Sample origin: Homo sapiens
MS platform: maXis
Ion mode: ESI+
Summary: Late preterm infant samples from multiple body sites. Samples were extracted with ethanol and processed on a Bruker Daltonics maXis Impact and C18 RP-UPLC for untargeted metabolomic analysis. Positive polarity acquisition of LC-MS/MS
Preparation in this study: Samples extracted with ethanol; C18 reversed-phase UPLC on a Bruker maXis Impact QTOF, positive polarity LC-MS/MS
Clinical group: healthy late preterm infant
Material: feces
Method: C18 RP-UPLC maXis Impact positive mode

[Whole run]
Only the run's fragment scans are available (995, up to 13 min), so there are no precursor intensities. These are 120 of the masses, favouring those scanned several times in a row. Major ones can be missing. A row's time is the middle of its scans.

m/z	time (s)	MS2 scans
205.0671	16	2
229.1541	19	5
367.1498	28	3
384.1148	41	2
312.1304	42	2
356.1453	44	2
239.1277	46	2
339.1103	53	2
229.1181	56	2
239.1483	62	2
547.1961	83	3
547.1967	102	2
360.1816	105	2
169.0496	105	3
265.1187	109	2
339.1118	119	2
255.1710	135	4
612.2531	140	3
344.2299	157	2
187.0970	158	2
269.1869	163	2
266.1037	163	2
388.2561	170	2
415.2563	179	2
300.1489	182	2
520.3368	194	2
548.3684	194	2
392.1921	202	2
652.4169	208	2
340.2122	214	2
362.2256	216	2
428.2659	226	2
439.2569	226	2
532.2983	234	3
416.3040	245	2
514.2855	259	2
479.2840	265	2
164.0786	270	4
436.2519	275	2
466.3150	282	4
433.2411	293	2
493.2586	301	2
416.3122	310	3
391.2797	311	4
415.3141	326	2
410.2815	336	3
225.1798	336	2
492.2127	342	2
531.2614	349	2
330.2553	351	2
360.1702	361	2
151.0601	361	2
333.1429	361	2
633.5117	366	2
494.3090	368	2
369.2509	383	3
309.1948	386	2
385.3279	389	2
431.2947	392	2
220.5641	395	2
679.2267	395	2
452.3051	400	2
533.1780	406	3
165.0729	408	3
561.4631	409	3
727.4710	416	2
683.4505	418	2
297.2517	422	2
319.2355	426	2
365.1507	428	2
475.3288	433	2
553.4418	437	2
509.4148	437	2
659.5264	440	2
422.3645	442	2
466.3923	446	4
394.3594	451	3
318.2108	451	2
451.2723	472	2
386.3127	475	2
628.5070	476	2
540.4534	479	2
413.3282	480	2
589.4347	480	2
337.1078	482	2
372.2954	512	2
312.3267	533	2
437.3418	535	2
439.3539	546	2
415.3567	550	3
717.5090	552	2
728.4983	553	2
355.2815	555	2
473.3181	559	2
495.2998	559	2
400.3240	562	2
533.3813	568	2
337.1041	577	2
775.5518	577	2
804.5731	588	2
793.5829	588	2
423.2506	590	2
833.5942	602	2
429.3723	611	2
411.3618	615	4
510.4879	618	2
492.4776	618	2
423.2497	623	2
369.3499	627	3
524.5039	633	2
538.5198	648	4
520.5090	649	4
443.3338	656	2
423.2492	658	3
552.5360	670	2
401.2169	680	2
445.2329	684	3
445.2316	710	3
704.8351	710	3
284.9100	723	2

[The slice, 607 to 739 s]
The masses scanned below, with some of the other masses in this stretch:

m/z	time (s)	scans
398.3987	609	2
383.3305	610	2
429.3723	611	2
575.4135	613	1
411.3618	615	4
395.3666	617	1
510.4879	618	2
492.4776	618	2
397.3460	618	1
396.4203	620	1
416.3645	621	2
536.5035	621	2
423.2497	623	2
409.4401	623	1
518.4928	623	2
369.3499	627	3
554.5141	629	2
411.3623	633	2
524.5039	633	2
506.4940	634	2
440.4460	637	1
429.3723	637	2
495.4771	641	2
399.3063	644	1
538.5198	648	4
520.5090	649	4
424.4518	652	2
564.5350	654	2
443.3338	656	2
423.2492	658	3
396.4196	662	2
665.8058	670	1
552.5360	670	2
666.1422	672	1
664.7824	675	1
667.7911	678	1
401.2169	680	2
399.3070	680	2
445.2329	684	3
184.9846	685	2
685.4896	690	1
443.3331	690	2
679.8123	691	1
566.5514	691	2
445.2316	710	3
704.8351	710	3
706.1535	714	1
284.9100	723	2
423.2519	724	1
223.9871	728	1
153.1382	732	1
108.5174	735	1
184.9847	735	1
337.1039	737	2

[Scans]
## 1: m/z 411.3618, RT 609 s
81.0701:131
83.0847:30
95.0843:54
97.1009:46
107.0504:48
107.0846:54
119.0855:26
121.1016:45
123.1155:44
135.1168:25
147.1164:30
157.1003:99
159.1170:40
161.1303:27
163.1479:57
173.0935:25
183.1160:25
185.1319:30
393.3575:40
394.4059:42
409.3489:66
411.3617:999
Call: C29H47O+; most likely C29H46O as [M+H]+. No structure assigned. Class: Steroids and steroid derivatives.
Peak assignments: 411.3617 C29H47O+ precursor; 185.1319 C14H17+; 183.1160 C14H15+; 163.1479 C12H19+; 159.1170 C12H15+; 157.1003 C12H13+; 147.1164 C11H15+; 135.1168 C10H15+; 123.1155 C9H15+; 121.1016 C9H13+; 119.0855 C9H11+; 107.0846 C8H11+; 107.0504 C7H7O+; 97.1009 C7H13+; 95.0843 C7H11+; 83.0847 C6H11+; 81.0701 C6H9+
Possible structures for C29H46O [M+H]+ (probability): 18% CCC(CCC(C)C1CCC2C3=CC=C4CC(O)C=CC4(C)C3CCC21C)C(C)C; 7% Stigmasta-3,5-dien-7-one, CCC(CCC(C)C1CCC2C3C(=O)C=C4C=CCCC4(C)C3CCC12C)C(C)C; 3% C=C1CCC(O)CC1=CC=C1CCCC2(C)C1CCC2C(C)C=CC(CC)C(C)C; 72% not listed

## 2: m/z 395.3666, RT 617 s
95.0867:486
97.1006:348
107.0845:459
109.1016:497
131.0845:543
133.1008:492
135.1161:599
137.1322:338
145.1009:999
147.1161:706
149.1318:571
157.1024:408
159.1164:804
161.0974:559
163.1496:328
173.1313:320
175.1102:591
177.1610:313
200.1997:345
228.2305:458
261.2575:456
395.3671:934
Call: Ion formula probably C29H47+. A better scan would help confirm this.
Peak assignments: 395.3671 C29H47+ precursor; 261.2575 C19H33+; 173.1313 C13H17+; 163.1496 C12H19+; 159.1164 C12H15+; 157.1024 C12H13+; 149.1318 C11H17+; 147.1161 C11H15+; 145.1009 C11H13+; 137.1322 C10H17+; 135.1161 C10H15+; 133.1008 C10H13+; 131.0845 C10H11+; 109.1016 C8H13+; 107.0845 C8H11+; 97.1006 C7H13+; 95.0867 C7H11+

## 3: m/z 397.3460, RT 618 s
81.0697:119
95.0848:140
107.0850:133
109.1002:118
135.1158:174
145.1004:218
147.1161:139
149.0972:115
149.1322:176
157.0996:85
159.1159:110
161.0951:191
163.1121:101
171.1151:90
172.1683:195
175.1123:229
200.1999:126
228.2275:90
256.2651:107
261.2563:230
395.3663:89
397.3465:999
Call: C28H45O+; most likely C28H44O as [M+H]+. No structure assigned. Class: Steroids and steroid derivatives.
Peak assignments: 397.3465 C28H45O+ precursor; 261.2563 C19H33+; 175.1123 C12H15O+; 171.1151 C13H15+; 163.1121 C11H15O+; 161.0951 C11H13O+; 159.1159 C12H15+; 157.0996 C12H13+; 149.1322 C11H17+; 149.0972 C10H13O+; 147.1161 C11H15+; 145.1004 C11H13+; 135.1158 C10H15+; 109.1002 C8H13+; 107.0850 C8H11+; 95.0848 C7H11+; 81.0697 C6H9+
Possible structures for C28H44O [M+H]+ (probability): 8% CC(C)C(C)CCC(C)C1CCC2C3C=CC4=CC(=O)CCC4(C)C3CCC12C (in silico); 7% CCC(C)CCCC(C)C1CCC2C3=CCC4=CC(=O)CCC4(C)C3CCC21C; 6% campesta-3,5-dien-7-one, CC(C)C(C)CCC(C)C1CCC2C3C(=O)C=C4C=CCCC4(C)C3CCC12C; 79% not listed

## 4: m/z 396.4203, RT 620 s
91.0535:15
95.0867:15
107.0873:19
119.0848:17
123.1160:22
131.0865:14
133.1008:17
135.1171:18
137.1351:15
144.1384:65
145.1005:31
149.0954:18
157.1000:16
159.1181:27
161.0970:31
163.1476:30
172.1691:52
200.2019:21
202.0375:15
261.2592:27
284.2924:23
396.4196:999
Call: Ion formula probably C26H54NO+.
Peak assignments: 396.4196 C26H54NO+ precursor; 284.2924 C18H38NO+; 200.2019 C12H26NO+; 172.1691 C10H22NO+; 163.1476 C12H19+; 144.1384 C8H18NO+; 135.1171 C10H15+; 123.1160 C9H15+; 107.0873 C8H11+; 95.0867 C7H11+

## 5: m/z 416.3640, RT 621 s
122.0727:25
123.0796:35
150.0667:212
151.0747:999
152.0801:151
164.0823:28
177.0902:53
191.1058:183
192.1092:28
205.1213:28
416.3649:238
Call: Tentative formulas, best first: C26H46N3O+, score 0.56. The first would be C26H45N3O as [M+H]+.

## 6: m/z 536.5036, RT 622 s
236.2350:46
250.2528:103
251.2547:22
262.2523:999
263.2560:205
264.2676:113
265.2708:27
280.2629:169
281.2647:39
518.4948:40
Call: A weak lead: Cer 34:2;O2, C34H65NO3, [M+H]+.
Peak assignments: 280.2629 C18H34NO+; 264.2676 C18H34N+; 262.2523 C18H32N+; 250.2528 C17H32N+; 236.2350 C16H30N+

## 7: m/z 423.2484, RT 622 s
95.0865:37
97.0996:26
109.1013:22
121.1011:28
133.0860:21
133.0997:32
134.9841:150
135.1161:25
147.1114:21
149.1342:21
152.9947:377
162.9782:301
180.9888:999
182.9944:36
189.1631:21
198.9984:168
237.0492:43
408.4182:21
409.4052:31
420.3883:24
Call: Tentatively dibutyl 2-dibutoxyphosphorylbutanedioate, CCCCOC(=O)CC(C(=O)OCCCC)P(=O)(OCCCC)OCCCC (C20H39O7P, [M+H]+). Class: Organic phosphonic acids and derivatives.
Peak assignments: 237.0492 C8H14O6P+; 198.9984 C4H8O7P+; 180.9888 C4H6O6P+; 162.9782 C4H4O5P+; 152.9947 C3H6O5P+; 134.9841 C3H4O4P+
Possible structures for C20H39O7P [M+H]+ (probability): 63% dibutyl 2-dibutoxyphosphorylbutanedioate, CCCCOC(=O)CC(C(=O)OCCCC)P(=O)(OCCCC)OCCCC; 37% not listed

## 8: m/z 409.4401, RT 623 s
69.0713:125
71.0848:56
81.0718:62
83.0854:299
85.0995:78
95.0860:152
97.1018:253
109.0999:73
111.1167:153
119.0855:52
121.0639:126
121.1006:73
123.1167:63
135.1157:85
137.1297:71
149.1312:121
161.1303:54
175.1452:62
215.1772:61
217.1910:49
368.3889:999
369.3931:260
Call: Fragments with one fitting formula: 111.1167 C8H15+, 97.1018 C7H13+, 95.0860 C7H11+, 85.0995 C6H13+, 83.0854 C6H11+, 71.0848 C5H11+, 69.0713 C5H9+.

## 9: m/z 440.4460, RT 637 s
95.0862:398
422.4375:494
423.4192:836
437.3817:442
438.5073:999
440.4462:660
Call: Ion formula probably C28H58NO2+.
Peak assignments: 440.4462 C28H58NO2+ precursor; 423.4192 C28H55O2+ (loss of NH3); 422.4375 C28H56NO+ (loss of H2O); 95.0862 C7H11+
Possible structures (probability): 11% 4-hydroxy-N-tetracosylbutanamide, CCCCCCCCCCCCCCCCCCCCCCCCNC(=O)CCCO as [M+H]+; 6% 2,4,6,8-tetramethyltetracos-2-enoic acid, CCCCCCCCCCCCCCCCC(C)CC(C)CC(C)C=C(C)C(=O)O as [M+NH4]+; 6% tetracosyl 2-methylprop-2-enoate, C=C(C)C(=O)OCCCCCCCCCCCCCCCCCCCCCCCC as [M+NH4]+; 6% N-docosyl-6-hydroxyhexanamide, CCCCCCCCCCCCCCCCCCCCCCNC(=O)CCCCCO as [M+H]+; 71% not listed

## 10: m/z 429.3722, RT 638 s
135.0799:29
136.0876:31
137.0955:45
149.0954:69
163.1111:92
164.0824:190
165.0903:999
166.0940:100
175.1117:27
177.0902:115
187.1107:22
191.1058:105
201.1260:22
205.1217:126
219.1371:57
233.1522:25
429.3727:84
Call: C29H49O2+; most likely C29H48O2 as [M+H]+. No structure assigned. Class: Prenol lipids.
Peak assignments: 429.3727 C29H49O2+ precursor; 219.1371 C14H19O2+; 205.1217 C13H17O2+; 191.1058 C12H15O2+; 177.0902 C11H13O2+; 165.0903 C10H13O2+; 163.1111 C11H15O+; 149.0954 C10H13O+; 137.0955 C9H13O+

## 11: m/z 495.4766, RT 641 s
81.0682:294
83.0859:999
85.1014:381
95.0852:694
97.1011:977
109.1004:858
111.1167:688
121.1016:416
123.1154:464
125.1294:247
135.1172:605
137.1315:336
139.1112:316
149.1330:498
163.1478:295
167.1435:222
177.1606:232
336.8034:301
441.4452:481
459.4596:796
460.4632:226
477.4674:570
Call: A weak lead: FA 32:1;O, C32H62O3, [M+H]+.
Peak assignments: 477.4674 C32H61O2+ (loss of H2O); 459.4596 C32H59O+ (loss of 2 H2O); 441.4452 C32H57+ (loss of 3 H2O); 167.1435 C11H19O+; 163.1478 C12H19+; 149.1330 C11H17+; 139.1112 C9H15O+; 137.1315 C10H17+; 135.1172 C10H15+; 123.1154 C9H15+; 121.1016 C9H13+; 111.1167 C8H15+; 109.1004 C8H13+; 97.1011 C7H13+; 95.0852 C7H11+; 85.1014 C6H13+; 83.0859 C6H11+; 81.0682 C6H9+

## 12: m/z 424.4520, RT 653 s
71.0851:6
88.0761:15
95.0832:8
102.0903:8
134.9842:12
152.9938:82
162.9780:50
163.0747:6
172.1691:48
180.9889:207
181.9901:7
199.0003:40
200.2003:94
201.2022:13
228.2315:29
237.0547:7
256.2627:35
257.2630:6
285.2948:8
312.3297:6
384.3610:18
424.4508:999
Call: Ion formula C28H58NO+; adduct and structure open. A better scan would help confirm this.

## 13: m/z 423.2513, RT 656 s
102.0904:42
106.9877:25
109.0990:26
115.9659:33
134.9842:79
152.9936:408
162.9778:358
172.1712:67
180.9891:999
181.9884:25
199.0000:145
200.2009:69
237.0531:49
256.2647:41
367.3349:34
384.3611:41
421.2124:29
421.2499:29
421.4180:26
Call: Tentatively dibutyl 2-dibutoxyphosphorylbutanedioate, CCCCOC(=O)CC(C(=O)OCCCC)P(=O)(OCCCC)OCCCC (C20H39O7P, [M+H]+). Class: Organic phosphonic acids and derivatives.
Peak assignments: 237.0531 C8H14O6P+; 180.9891 C4H6O6P+; 162.9778 C4H4O5P+; 152.9936 C3H6O5P+; 134.9842 C3H4O4P+
Possible structures for C20H39O7P [M+H]+ (probability): 62% dibutyl 2-dibutoxyphosphorylbutanedioate, CCCCOC(=O)CC(C(=O)OCCCC)P(=O)(OCCCC)OCCCC; 38% not listed

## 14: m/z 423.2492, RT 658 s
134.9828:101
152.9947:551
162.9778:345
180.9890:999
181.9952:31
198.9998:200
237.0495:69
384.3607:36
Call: Tentatively dibutyl 2-dibutoxyphosphorylbutanedioate, CCCCOC(=O)CC(C(=O)OCCCC)P(=O)(OCCCC)OCCCC (C20H39O7P, [M+H]+). Class: Organic phosphonic acids and derivatives.
Peak assignments: 237.0495 C8H14O6P+; 198.9998 C4H8O7P+; 180.9890 C4H6O6P+; 162.9778 C4H4O5P+; 152.9947 C3H6O5P+; 134.9828 C3H4O4P+
Possible structures for C20H39O7P [M+H]+ (probability): 64% dibutyl 2-dibutoxyphosphorylbutanedioate, CCCCOC(=O)CC(C(=O)OCCCC)P(=O)(OCCCC)OCCCC; 36% not listed

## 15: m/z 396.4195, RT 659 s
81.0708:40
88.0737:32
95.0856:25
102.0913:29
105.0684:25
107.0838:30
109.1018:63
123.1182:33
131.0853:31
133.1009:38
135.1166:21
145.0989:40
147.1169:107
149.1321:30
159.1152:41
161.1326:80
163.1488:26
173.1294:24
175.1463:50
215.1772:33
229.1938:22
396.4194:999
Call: C26H54NO+; most likely C26H53NO as [M+H]+. No structure assigned.

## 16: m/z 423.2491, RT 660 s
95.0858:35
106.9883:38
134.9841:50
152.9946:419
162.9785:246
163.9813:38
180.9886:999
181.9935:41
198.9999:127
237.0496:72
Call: Tentatively dibutyl 2-dibutoxyphosphorylbutanedioate, CCCCOC(=O)CC(C(=O)OCCCC)P(=O)(OCCCC)OCCCC (C20H39O7P, [M+H]+). Class: Organic phosphonic acids and derivatives.
Peak assignments: 237.0496 C8H14O6P+; 198.9999 C4H8O7P+; 180.9886 C4H6O6P+; 162.9785 C4H4O5P+; 152.9946 C3H6O5P+; 134.9841 C3H4O4P+
Possible structures for C20H39O7P [M+H]+ (probability): 64% dibutyl 2-dibutoxyphosphorylbutanedioate, CCCCOC(=O)CC(C(=O)OCCCC)P(=O)(OCCCC)OCCCC; 36% not listed

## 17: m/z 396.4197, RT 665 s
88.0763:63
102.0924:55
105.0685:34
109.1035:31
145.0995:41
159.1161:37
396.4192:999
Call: Ion formula probably C26H54NO+. A better scan would help confirm this.

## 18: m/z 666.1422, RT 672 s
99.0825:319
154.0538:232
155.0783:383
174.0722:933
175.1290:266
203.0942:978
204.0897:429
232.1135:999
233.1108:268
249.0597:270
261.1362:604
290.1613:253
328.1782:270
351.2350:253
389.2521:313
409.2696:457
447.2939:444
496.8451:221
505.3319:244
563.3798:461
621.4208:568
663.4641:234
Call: Unknown.

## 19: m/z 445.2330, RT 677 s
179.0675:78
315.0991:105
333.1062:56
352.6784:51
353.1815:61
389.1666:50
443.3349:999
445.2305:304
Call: Ion formula probably C20H39NaO7P+. Some main peaks are unassigned, so the spectrum may be mixed.

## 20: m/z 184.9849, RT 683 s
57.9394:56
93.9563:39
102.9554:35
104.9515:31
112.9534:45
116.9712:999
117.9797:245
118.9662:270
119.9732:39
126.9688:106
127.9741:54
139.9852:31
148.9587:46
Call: Likely inorganic or metal-containing ion.

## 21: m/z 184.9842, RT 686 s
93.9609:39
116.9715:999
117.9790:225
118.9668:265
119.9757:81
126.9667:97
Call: Likely inorganic or metal-containing ion.

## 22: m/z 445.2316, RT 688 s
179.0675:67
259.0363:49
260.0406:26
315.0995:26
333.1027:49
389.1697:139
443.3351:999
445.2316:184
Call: Ion formula probably C20H39NaO7P+. Some main peaks are unassigned, so the spectrum may be mixed.

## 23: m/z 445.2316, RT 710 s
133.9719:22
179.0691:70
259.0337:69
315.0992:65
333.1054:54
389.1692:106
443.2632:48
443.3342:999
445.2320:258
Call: Ion formula probably C20H39NaO7P+. Some main peaks are unassigned, so the spectrum may be mixed.

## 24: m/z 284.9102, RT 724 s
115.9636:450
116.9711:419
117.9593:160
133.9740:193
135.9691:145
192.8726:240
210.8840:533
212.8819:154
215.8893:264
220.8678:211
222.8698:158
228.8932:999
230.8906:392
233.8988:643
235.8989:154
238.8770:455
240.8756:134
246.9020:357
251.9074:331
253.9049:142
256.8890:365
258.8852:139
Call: Likely inorganic or metal-containing ion.

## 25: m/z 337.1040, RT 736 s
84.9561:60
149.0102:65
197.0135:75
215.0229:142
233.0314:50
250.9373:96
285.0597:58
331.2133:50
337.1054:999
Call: Ion formula probably C18H18NaO5+. A better scan would help confirm this.

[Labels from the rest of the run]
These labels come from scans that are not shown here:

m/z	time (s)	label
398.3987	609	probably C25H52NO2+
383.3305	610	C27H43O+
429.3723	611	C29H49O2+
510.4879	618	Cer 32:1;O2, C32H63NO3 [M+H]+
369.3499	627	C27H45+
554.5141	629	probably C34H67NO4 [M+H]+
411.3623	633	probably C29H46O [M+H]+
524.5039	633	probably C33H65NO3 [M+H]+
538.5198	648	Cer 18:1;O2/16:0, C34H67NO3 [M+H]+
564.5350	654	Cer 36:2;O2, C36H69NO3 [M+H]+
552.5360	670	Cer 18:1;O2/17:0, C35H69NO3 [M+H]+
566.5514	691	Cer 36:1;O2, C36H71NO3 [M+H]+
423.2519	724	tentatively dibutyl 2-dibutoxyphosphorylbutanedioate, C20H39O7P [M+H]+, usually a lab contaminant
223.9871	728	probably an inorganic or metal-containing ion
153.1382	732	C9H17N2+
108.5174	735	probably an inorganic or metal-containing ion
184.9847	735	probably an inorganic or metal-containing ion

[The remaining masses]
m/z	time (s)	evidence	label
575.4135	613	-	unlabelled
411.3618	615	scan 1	probably C29H46O [M+H]+
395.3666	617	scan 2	tentatively C29H47+
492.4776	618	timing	probably [M+H-H2O]+ of the molecule that gives 510.4879 (Cer 32:1;O2)
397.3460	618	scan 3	probably C28H44O [M+H]+
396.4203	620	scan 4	tentatively C26H54NO+
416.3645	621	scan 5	unlabelled
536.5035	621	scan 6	tentatively Cer 34:2;O2, C34H65NO3 [M+H]+
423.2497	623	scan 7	tentatively dibutyl 2-dibutoxyphosphorylbutanedioate, C20H39O7P [M+H]+, usually a lab contaminant
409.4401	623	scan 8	unlabelled
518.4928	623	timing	probably [M+H-H2O]+ of the molecule that gives 536.5035 (tentatively Cer 34:2;O2)
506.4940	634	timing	probably [M+H-H2O]+ of the molecule that gives 524.5039 (C33H65NO3)
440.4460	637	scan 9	tentatively C28H58NO2+
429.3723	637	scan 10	probably C29H48O2 [M+H]+
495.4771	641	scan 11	tentatively FA 32:1;O, C32H62O3 [M+H]+
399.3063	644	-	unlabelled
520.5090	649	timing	probably [M+H-H2O]+ of the molecule that gives 538.5198 (Cer 18:1;O2/16:0)
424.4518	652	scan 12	probably C28H58NO+
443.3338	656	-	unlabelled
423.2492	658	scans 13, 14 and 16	tentatively dibutyl 2-dibutoxyphosphorylbutanedioate, C20H39O7P [M+H]+, usually a lab contaminant
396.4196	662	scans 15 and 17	probably C26H53NO [M+H]+
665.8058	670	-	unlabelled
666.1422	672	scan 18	unlabelled
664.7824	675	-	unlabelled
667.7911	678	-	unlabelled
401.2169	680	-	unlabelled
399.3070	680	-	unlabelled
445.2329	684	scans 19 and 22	tentatively C20H39NaO7P+ (the spectrum may be mixed)
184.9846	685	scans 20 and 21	probably an inorganic or metal-containing ion
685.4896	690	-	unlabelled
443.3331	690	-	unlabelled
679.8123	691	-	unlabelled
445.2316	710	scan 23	tentatively C20H39NaO7P+ (the spectrum may be mixed)
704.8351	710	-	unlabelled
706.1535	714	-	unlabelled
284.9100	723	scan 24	probably an inorganic or metal-containing ion
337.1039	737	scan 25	tentatively C18H18NaO5+

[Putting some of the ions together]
- At 618 s, 2 masses probably come from one molecule, Cer 32:1;O2 (C32H63NO3): 510.4879 [M+H]+ and 492.4776 [M+H-H2O]+.
- At 621 s, 2 masses probably come from one molecule, tentatively Cer 34:2;O2 (C34H65NO3): 536.5035 [M+H]+ and 518.4928 [M+H-H2O]+.
- At 633 s, 2 masses probably come from one molecule, C33H65NO3: 524.5039 [M+H]+ and 506.4940 [M+H-H2O]+.
- At 648 s, 2 masses probably come from one molecule, Cer 18:1;O2/16:0 (C34H67NO3): 538.5198 [M+H]+ and 520.5090 [M+H-H2O]+.